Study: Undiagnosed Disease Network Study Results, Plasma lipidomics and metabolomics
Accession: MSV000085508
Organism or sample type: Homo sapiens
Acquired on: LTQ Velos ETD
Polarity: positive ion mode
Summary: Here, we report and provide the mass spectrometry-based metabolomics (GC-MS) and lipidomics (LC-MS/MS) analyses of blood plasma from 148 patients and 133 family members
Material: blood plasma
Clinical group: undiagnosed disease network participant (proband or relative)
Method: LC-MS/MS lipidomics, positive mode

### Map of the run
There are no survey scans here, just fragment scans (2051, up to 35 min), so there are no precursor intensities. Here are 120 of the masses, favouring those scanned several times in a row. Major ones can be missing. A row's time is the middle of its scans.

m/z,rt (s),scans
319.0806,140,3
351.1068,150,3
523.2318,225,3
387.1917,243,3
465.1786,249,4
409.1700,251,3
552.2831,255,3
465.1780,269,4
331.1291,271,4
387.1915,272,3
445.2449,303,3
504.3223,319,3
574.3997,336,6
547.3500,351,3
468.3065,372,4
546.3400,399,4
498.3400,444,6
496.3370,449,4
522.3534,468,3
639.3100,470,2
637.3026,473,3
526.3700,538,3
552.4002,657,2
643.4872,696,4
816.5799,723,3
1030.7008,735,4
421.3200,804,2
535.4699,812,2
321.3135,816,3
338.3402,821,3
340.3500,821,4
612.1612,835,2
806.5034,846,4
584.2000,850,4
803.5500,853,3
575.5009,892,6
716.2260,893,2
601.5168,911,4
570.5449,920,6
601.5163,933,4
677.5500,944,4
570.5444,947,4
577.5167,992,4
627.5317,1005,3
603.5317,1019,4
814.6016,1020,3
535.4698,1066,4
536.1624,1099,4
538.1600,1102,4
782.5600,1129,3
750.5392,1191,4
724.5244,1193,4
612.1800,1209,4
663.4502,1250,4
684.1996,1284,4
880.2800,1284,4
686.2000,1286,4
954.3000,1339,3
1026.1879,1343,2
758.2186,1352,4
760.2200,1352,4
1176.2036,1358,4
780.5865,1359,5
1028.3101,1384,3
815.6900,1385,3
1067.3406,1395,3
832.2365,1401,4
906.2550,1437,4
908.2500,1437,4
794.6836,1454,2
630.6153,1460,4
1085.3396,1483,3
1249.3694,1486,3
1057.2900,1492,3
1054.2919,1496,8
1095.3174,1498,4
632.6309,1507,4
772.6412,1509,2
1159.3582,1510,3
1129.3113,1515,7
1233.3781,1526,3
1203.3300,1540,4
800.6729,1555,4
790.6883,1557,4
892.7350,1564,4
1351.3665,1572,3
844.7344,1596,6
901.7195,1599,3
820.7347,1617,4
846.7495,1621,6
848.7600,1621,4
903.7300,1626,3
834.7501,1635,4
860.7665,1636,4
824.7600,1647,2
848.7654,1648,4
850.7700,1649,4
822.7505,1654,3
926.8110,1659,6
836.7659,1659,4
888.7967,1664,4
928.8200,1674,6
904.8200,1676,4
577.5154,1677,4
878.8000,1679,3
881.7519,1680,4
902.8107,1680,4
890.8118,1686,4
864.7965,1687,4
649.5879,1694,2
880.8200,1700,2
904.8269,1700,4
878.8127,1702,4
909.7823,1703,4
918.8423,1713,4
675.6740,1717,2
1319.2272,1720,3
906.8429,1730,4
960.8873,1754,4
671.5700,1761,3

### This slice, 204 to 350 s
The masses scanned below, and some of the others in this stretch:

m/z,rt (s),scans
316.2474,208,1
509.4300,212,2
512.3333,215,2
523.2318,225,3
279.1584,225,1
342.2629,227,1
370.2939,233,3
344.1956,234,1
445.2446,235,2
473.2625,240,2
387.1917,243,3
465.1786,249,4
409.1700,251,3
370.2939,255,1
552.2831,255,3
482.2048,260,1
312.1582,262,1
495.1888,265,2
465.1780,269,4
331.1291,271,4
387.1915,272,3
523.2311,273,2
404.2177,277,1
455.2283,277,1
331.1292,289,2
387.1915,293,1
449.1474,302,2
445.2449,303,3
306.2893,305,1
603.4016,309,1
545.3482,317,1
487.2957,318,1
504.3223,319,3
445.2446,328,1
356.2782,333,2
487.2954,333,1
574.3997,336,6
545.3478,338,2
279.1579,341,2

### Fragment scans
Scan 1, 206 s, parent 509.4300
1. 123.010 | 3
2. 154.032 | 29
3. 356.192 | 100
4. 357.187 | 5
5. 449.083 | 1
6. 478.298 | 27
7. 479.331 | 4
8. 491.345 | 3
Best ion formula, uncertain: C30H57N2O4+. This scan alone may not settle the call. Much of the strong signal is not assigned to this ion.

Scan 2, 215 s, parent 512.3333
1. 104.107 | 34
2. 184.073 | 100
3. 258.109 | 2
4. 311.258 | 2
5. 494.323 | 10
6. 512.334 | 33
Tentatively the lipid LPC 16:0;O (C24H50NO8P, [M+H]+). Confidence 0.99.
Assigned peaks: 104.107 = C5H14NO+; 184.073 = C5H15NO4P+; 494.323 = C24H49NO7P+ loss of H2O; 512.334 = C24H51NO8P+ (precursor)

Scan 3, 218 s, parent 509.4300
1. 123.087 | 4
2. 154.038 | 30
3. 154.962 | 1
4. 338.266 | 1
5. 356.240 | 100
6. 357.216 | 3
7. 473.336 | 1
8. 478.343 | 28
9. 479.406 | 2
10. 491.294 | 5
Best ion formula, uncertain: C30H57N2O4+. This scan alone may not settle the call.

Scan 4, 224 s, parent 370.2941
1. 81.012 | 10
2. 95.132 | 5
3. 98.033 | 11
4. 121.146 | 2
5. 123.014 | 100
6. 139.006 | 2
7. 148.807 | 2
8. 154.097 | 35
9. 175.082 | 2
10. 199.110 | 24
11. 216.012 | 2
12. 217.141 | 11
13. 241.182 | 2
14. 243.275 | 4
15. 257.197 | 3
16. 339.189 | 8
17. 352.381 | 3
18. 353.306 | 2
Best ion formula, uncertain: C21H40NO4+. This scan alone may not settle the call.

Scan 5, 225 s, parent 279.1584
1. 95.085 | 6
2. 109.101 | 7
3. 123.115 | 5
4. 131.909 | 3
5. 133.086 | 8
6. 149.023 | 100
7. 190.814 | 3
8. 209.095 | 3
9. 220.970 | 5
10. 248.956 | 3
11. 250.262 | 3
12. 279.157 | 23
Tentatively Dibutyl phthalate, CCCCOC(=O)c1ccccc1C(=O)OCCCC or a related isomer (C16H22O4, [M+H]+). Confidence 0.51. Likely class: Benzene and substituted derivatives.
Assigned peaks: 95.085 = C7H11+; 109.101 = C8H13+; 123.115 = C9H15+; 149.023 = C8H5O3+; 279.157 = C16H23O4+ (precursor)

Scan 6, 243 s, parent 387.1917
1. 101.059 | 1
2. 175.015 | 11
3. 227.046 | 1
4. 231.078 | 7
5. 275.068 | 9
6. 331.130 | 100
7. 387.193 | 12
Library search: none. Ranked ion formulas (unconfirmed): C19H32O6P+, score 0.37. Losses from the precursor: C4H8 to 331.130.

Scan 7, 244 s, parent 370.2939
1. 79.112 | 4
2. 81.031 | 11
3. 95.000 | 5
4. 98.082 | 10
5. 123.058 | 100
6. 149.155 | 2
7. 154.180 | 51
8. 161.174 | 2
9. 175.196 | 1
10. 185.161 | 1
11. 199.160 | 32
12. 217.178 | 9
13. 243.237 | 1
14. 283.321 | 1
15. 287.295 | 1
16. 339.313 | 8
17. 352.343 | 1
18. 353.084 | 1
Best ion formula, uncertain: C21H40NO4+. This scan alone may not settle the call. Much of the strong signal is not assigned to this ion.

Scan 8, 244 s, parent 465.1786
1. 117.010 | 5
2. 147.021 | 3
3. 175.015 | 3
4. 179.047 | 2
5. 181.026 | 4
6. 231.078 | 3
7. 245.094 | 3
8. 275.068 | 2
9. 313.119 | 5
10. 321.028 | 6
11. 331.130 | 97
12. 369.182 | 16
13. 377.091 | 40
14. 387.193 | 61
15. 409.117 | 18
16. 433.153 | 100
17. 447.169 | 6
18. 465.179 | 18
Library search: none. Ranked ion formulas (unconfirmed): C20H35O8P2+, score 0.35. Losses from the precursor: CH4O to 433.153, C4H8 to 409.117.

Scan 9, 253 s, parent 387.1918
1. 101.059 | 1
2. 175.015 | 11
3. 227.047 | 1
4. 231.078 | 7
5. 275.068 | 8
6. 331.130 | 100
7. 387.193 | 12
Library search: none. Ranked ion formulas (unconfirmed): C19H32O6P+, score 0.21. Losses from the precursor: C4H8 to 331.130.

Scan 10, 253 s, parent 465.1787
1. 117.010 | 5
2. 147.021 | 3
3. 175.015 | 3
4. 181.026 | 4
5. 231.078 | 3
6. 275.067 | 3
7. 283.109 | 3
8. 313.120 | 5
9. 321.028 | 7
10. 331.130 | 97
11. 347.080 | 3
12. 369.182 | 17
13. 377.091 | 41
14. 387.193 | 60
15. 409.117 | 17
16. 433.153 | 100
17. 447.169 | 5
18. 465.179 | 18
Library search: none. Ranked ion formulas (unconfirmed): C20H35O8P2+, score 0.36. Losses from the precursor: CH4O to 433.153, C4H8 to 409.117.

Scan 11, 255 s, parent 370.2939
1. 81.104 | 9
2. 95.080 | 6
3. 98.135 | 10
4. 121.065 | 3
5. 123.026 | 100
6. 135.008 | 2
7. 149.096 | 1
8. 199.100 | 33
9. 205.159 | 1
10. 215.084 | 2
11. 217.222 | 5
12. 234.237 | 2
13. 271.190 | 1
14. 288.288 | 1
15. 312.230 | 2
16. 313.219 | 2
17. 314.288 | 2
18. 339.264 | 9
Best ion formula, uncertain: C21H40NO4+. This scan alone may not settle the call.

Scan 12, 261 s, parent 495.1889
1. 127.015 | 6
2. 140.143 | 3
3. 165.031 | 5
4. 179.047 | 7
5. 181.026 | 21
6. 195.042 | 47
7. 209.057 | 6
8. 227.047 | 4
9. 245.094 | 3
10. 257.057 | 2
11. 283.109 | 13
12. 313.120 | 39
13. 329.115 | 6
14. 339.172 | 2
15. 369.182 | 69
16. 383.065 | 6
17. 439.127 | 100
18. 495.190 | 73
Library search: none. Ranked ion formulas (unconfirmed): C21H37O9P2+, score 0.60. If right, neutral C21H36O9P2, [M+H]+. Under C21H37O9P2+: fragments: 439.127 C17H29O9P2+, 383.065 C13H21O9P2+, 369.182 C19H30O5P+, 329.115 C15H22O6P+, 313.120 C15H22O5P+, 283.109 C14H20O4P+, 227.047 C10H12O4P+, 209.057 C7H14O5P+, 195.042 C6H12O5P+, 181.026 C5H10O5P+, 179.047 C6H12O4P+, 165.031 C5H10O4P+, 127.015 C2H8O4P+. Losses from the precursor: C4H8 to 439.127.

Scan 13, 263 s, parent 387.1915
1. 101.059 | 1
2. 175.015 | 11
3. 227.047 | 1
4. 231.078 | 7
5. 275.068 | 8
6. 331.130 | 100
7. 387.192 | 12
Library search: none. Ranked ion formulas (unconfirmed): C19H32O6P+, score 0.48. Losses from the precursor: C4H8 to 331.130.

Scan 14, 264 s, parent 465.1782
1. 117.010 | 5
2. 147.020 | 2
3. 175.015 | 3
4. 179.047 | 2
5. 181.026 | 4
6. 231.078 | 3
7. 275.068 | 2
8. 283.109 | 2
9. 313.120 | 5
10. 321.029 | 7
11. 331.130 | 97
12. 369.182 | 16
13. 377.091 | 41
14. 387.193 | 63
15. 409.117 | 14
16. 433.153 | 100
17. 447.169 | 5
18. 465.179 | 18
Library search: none. Ranked ion formulas (unconfirmed): C20H35O8P2+, score 0.56. If right, neutral C20H34O8P2, [M+H]+. Under C20H35O8P2+: assigned product ions: 447.169 C20H33O7P2+, 433.153 C19H31O7P2+, 409.117 C16H27O8P2+, 377.091 C15H23O7P2+, 369.182 C19H30O5P+, 321.029 C11H15O7P2+, 313.120 C15H22O5P+, 181.026 C5H10O5P+. Losses from the precursor: CH4O to 433.153, C4H8 to 409.117.

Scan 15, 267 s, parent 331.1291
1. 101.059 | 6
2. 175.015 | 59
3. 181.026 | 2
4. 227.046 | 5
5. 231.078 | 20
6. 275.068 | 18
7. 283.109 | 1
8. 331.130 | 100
Best ion formula, uncertain: C15H24O6P+. Confidence 0.50.
Chance of each structure for C15H23O6P [M+H]+: CCCCOP(=O)(OCC1(CO)COC1)Oc1ccccc1 (in silico): 0.15; something else: 0.85
Assigned peaks: 101.059 = C5H9O2+; 175.015 = C6H8O4P+; 227.046 = C10H12O4P+; 231.078 = C10H16O4P+; 275.068 = C11H16O6P+ loss of C4H8; 331.130 = C15H24O6P+ (precursor)

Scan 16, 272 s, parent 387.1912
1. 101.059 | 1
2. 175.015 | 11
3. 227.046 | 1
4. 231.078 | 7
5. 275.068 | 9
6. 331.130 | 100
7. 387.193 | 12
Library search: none. Ranked ion formulas (unconfirmed): C19H32O6P+, score 0.55; C24H28NaO3+, score 0.09. If right, neutral C19H31O6P, [M+H]+. Under C19H32O6P+: assigned ions: 331.130 C15H24O6P+, 275.068 C11H16O6P+, 231.078 C10H16O4P+, 175.015 C6H8O4P+. Losses from the precursor: C4H8 to 331.130.

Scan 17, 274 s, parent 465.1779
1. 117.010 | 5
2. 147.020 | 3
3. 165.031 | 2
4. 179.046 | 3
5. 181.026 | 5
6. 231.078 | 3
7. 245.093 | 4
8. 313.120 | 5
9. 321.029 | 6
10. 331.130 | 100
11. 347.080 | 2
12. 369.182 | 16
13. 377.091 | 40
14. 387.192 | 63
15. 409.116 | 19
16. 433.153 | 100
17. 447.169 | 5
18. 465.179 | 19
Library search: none. Ranked ion formulas (unconfirmed): C20H35O8P2+, score 0.59. If right, neutral C20H34O8P2, [M+H]+. Under C20H35O8P2+: peaks explained: 447.169 C20H33O7P2+, 433.153 C19H31O7P2+, 409.116 C16H27O8P2+, 377.091 C15H23O7P2+, 369.182 C19H30O5P+, 321.029 C11H15O7P2+, 313.120 C15H22O5P+, 181.026 C5H10O5P+. Losses from the precursor: CH4O to 433.153, C4H8 to 409.116.

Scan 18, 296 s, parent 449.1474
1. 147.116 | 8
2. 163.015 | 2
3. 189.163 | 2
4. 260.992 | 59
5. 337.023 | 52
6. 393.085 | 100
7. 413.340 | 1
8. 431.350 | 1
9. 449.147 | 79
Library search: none. Ranked ion formulas (unconfirmed): C19H31O8P2+, score 0.19. Losses from the precursor: C4H8 to 393.085. Fragments with one fitting formula: 147.116 C11H15+.

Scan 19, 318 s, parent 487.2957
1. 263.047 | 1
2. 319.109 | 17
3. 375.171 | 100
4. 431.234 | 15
Tentatively CC(C)(C)c1cc2c(c(C(C)(C)C)c1)OP(=O)(O)Oc1c(cc(C(C)(C)C)cc1C(C)(C)C)C2 (C29H43O4P, [M+H]+). Confidence 0.53. Likely class: Organic phosphoric acids and derivatives.
Chance of each structure for C29H43O4P [M+H]+: CC(C)(C)c1cc2c(c(C(C)(C)C)c1)OP(=O)(O)Oc1c(cc(C(C)(C)C)cc1C(C)(C)C)C2: 0.53; CC(C)(C)c1ccc2c(C(C)(C)C)c1Cc1c(C(C)(C)C)ccc(c1C(C)(C)C)OP(=O)(O)O2: 0.04; COP1(=O)Oc2c(cc(C(C)(C)C)cc2C(C)(C)C)-c2cc(C(C)(C)C)cc(C(C)(C)C)c2O1: 0.04; CC(C)(C)c1cc2c(c(C(C)(C)C)c1)Cc1c(cc(C(C)(C)C)cc1C(C)(C)C)OP(=O)(O)O2: 0.04; something else: 0.35
Assigned peaks: 319.109 = C17H20O4P+; 375.171 = C21H28O4P+; 431.234 = C25H36O4P+ loss of C4H8

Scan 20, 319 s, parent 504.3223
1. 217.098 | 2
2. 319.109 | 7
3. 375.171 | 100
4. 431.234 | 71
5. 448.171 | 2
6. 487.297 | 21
Comes out with scan 19, and the two masses fit one molecule, C29H43O4P, as [M+H]+ there and [M+NH4]+ here. The ion is then C29H47NO4P+.
Chance of each structure for C29H43O4P [M+NH4]+: CC(C)(C)c1cc2c(c(C(C)(C)C)c1)OP(=O)(O)Oc1c(cc(C(C)(C)C)cc1C(C)(C)C)C2: 0.47; something else: 0.53
Assigned peaks: 319.109 = C17H20O4P+; 375.171 = C21H28O4P+; 431.234 = C25H36O4P+ loss of C4H11N; 487.297 = C29H44O4P+ loss of NH3

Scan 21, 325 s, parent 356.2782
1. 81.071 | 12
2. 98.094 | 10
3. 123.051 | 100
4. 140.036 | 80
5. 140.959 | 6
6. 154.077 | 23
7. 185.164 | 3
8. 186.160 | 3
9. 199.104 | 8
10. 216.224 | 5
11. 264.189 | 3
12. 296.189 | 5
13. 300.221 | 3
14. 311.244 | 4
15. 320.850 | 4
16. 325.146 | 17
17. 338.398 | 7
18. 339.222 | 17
Best ion formula, uncertain: C20H38NO4+. This scan alone may not settle the call.

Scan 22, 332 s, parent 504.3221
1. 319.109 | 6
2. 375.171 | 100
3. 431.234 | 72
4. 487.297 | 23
This mass peaks at the same time as that of scan 19, and the two masses fit one molecule, C29H43O4P, as [M+H]+ there and [M+NH4]+ here. The ion is then C29H47NO4P+.
Chance of each structure for C29H43O4P [M+NH4]+: CC(C)(C)c1cc2c(c(C(C)(C)C)c1)OP(=O)(O)Oc1c(cc(C(C)(C)C)cc1C(C)(C)C)C2: 0.47; something else: 0.53
Assigned peaks: 319.109 = C17H20O4P+; 375.171 = C21H28O4P+; 431.234 = C25H36O4P+ loss of C4H11N; 487.297 = C29H44O4P+ loss of NH3

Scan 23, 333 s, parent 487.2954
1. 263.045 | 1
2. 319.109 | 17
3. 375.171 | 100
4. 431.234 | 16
Tentatively CC(C)(C)c1cc2c(c(C(C)(C)C)c1)OP(=O)(O)Oc1c(cc(C(C)(C)C)cc1C(C)(C)C)C2 (C29H43O4P, [M+H]+). Confidence 0.54. Likely class: Organic phosphoric acids and derivatives.
Chance of each structure for C29H43O4P [M+H]+: CC(C)(C)c1cc2c(c(C(C)(C)C)c1)OP(=O)(O)Oc1c(cc(C(C)(C)C)cc1C(C)(C)C)C2: 0.54; CC(C)(C)c1ccc2c(C(C)(C)C)c1Cc1c(C(C)(C)C)ccc(c1C(C)(C)C)OP(=O)(O)O2: 0.04; COP1(=O)Oc2c(cc(C(C)(C)C)cc2C(C)(C)C)-c2cc(C(C)(C)C)cc(C(C)(C)C)c2O1: 0.04; CC(C)(C)c1cc2c(c(C(C)(C)C)c1)Cc1c(cc(C(C)(C)C)cc1C(C)(C)C)OP(=O)(O)O2: 0.04; something else: 0.34
Assigned peaks: 319.109 = C17H20O4P+; 375.171 = C21H28O4P+; 431.234 = C25H36O4P+ loss of C4H8

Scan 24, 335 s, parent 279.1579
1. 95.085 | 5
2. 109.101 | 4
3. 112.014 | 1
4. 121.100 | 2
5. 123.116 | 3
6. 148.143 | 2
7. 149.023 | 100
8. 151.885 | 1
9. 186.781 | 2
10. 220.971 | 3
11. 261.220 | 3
Tentatively Dibutyl phthalate, CCCCOC(=O)c1ccccc1C(=O)OCCCC or a related isomer (C16H22O4, [M+H]+). Confidence 0.52. Likely class: Benzene and substituted derivatives.
Assigned peaks: 95.085 = C7H11+; 149.023 = C8H5O3+

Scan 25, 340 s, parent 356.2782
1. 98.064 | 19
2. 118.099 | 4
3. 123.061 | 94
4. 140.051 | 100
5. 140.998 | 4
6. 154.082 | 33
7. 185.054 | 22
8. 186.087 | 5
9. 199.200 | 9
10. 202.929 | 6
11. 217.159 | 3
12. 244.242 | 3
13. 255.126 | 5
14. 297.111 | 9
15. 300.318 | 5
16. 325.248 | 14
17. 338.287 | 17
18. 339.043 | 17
Best ion formula, uncertain: C20H38NO4+. This scan alone may not settle the call. Much of the strong signal is not assigned to this ion.

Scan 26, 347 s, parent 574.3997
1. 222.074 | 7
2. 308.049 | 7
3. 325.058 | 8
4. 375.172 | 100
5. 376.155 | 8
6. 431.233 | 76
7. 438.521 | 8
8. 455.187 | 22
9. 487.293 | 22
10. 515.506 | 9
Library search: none. Ranked ion formulas (unconfirmed): C34H57NO4P+, score 0.13.

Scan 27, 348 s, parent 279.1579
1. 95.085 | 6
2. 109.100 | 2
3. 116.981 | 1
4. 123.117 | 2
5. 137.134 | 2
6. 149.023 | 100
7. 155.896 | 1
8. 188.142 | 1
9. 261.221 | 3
Tentatively Dibutyl phthalate, CCCCOC(=O)c1ccccc1C(=O)OCCCC or a related isomer (C16H22O4, [M+H]+). Confidence 0.52. Likely class: Benzene and substituted derivatives.
Assigned peaks: 95.085 = C7H11+; 149.023 = C8H5O3+

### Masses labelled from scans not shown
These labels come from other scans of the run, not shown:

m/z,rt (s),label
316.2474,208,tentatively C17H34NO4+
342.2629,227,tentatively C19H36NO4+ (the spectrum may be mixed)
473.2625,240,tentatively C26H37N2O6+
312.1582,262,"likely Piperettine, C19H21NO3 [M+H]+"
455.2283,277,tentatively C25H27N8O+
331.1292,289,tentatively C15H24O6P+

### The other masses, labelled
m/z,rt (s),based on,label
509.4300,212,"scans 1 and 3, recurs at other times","tentatively C30H57N2O4+ (the spectrum may be mixed) (perhaps background, or a peak's tail)"
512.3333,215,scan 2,"tentatively LPC 16:0;O, C24H50NO8P [M+H]+"
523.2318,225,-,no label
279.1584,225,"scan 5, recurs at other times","tentatively Dibutyl phthalate or an isomer, C16H22O4 [M+H]+, usually a lab contaminant (perhaps background, or a peak's tail)"
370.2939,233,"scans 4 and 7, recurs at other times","tentatively C21H40NO4+ (perhaps background, or a peak's tail)"
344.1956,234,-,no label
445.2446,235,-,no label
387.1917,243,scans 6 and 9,no label
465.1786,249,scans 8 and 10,no label
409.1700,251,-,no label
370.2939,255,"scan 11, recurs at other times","tentatively C21H40NO4+ (perhaps background, or a peak's tail)"
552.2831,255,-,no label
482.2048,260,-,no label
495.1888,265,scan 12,no label
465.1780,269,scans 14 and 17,no label
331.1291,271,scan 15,tentatively C15H24O6P+
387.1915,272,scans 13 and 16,no label
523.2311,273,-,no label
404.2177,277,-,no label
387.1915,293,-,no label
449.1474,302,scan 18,no label
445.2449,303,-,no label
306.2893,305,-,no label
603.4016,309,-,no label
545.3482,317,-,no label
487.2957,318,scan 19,"tentatively CC(C)(C)c1cc2c(c(C(C)(C)C)c1)OP(=O)(O)Oc1c(cc(C(C)(C)C)cc1C(C)(C)C)C2, C29H43O4P [M+H]+, usually a lab contaminant"
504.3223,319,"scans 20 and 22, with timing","probably [M+NH4]+ of the molecule that gives 487.2957 (C29H43O4P), usually a lab contaminant"
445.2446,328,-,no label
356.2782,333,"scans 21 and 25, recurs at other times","tentatively C20H38NO4+ (perhaps background, or a peak's tail)"
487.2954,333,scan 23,"tentatively CC(C)(C)c1cc2c(c(C(C)(C)C)c1)OP(=O)(O)Oc1c(cc(C(C)(C)C)cc1C(C)(C)C)C2, C29H43O4P [M+H]+, usually a lab contaminant"
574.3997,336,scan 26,no label
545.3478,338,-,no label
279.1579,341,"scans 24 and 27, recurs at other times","tentatively Dibutyl phthalate or an isomer, C16H22O4 [M+H]+, usually a lab contaminant (perhaps background, or a peak's tail)"

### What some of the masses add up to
- At 318 s, 2 masses probably come from one molecule, tentatively CC(C)(C)c1cc2c(c(C(C)(C)C)c1)OP(=O)(O)Oc1c(cc(C(C)(C)C)cc1C(C)(C)C)C2 (C29H43O4P), usually a lab contaminant: 487.2957 [M+H]+ and 504.3223 [M+NH4]+.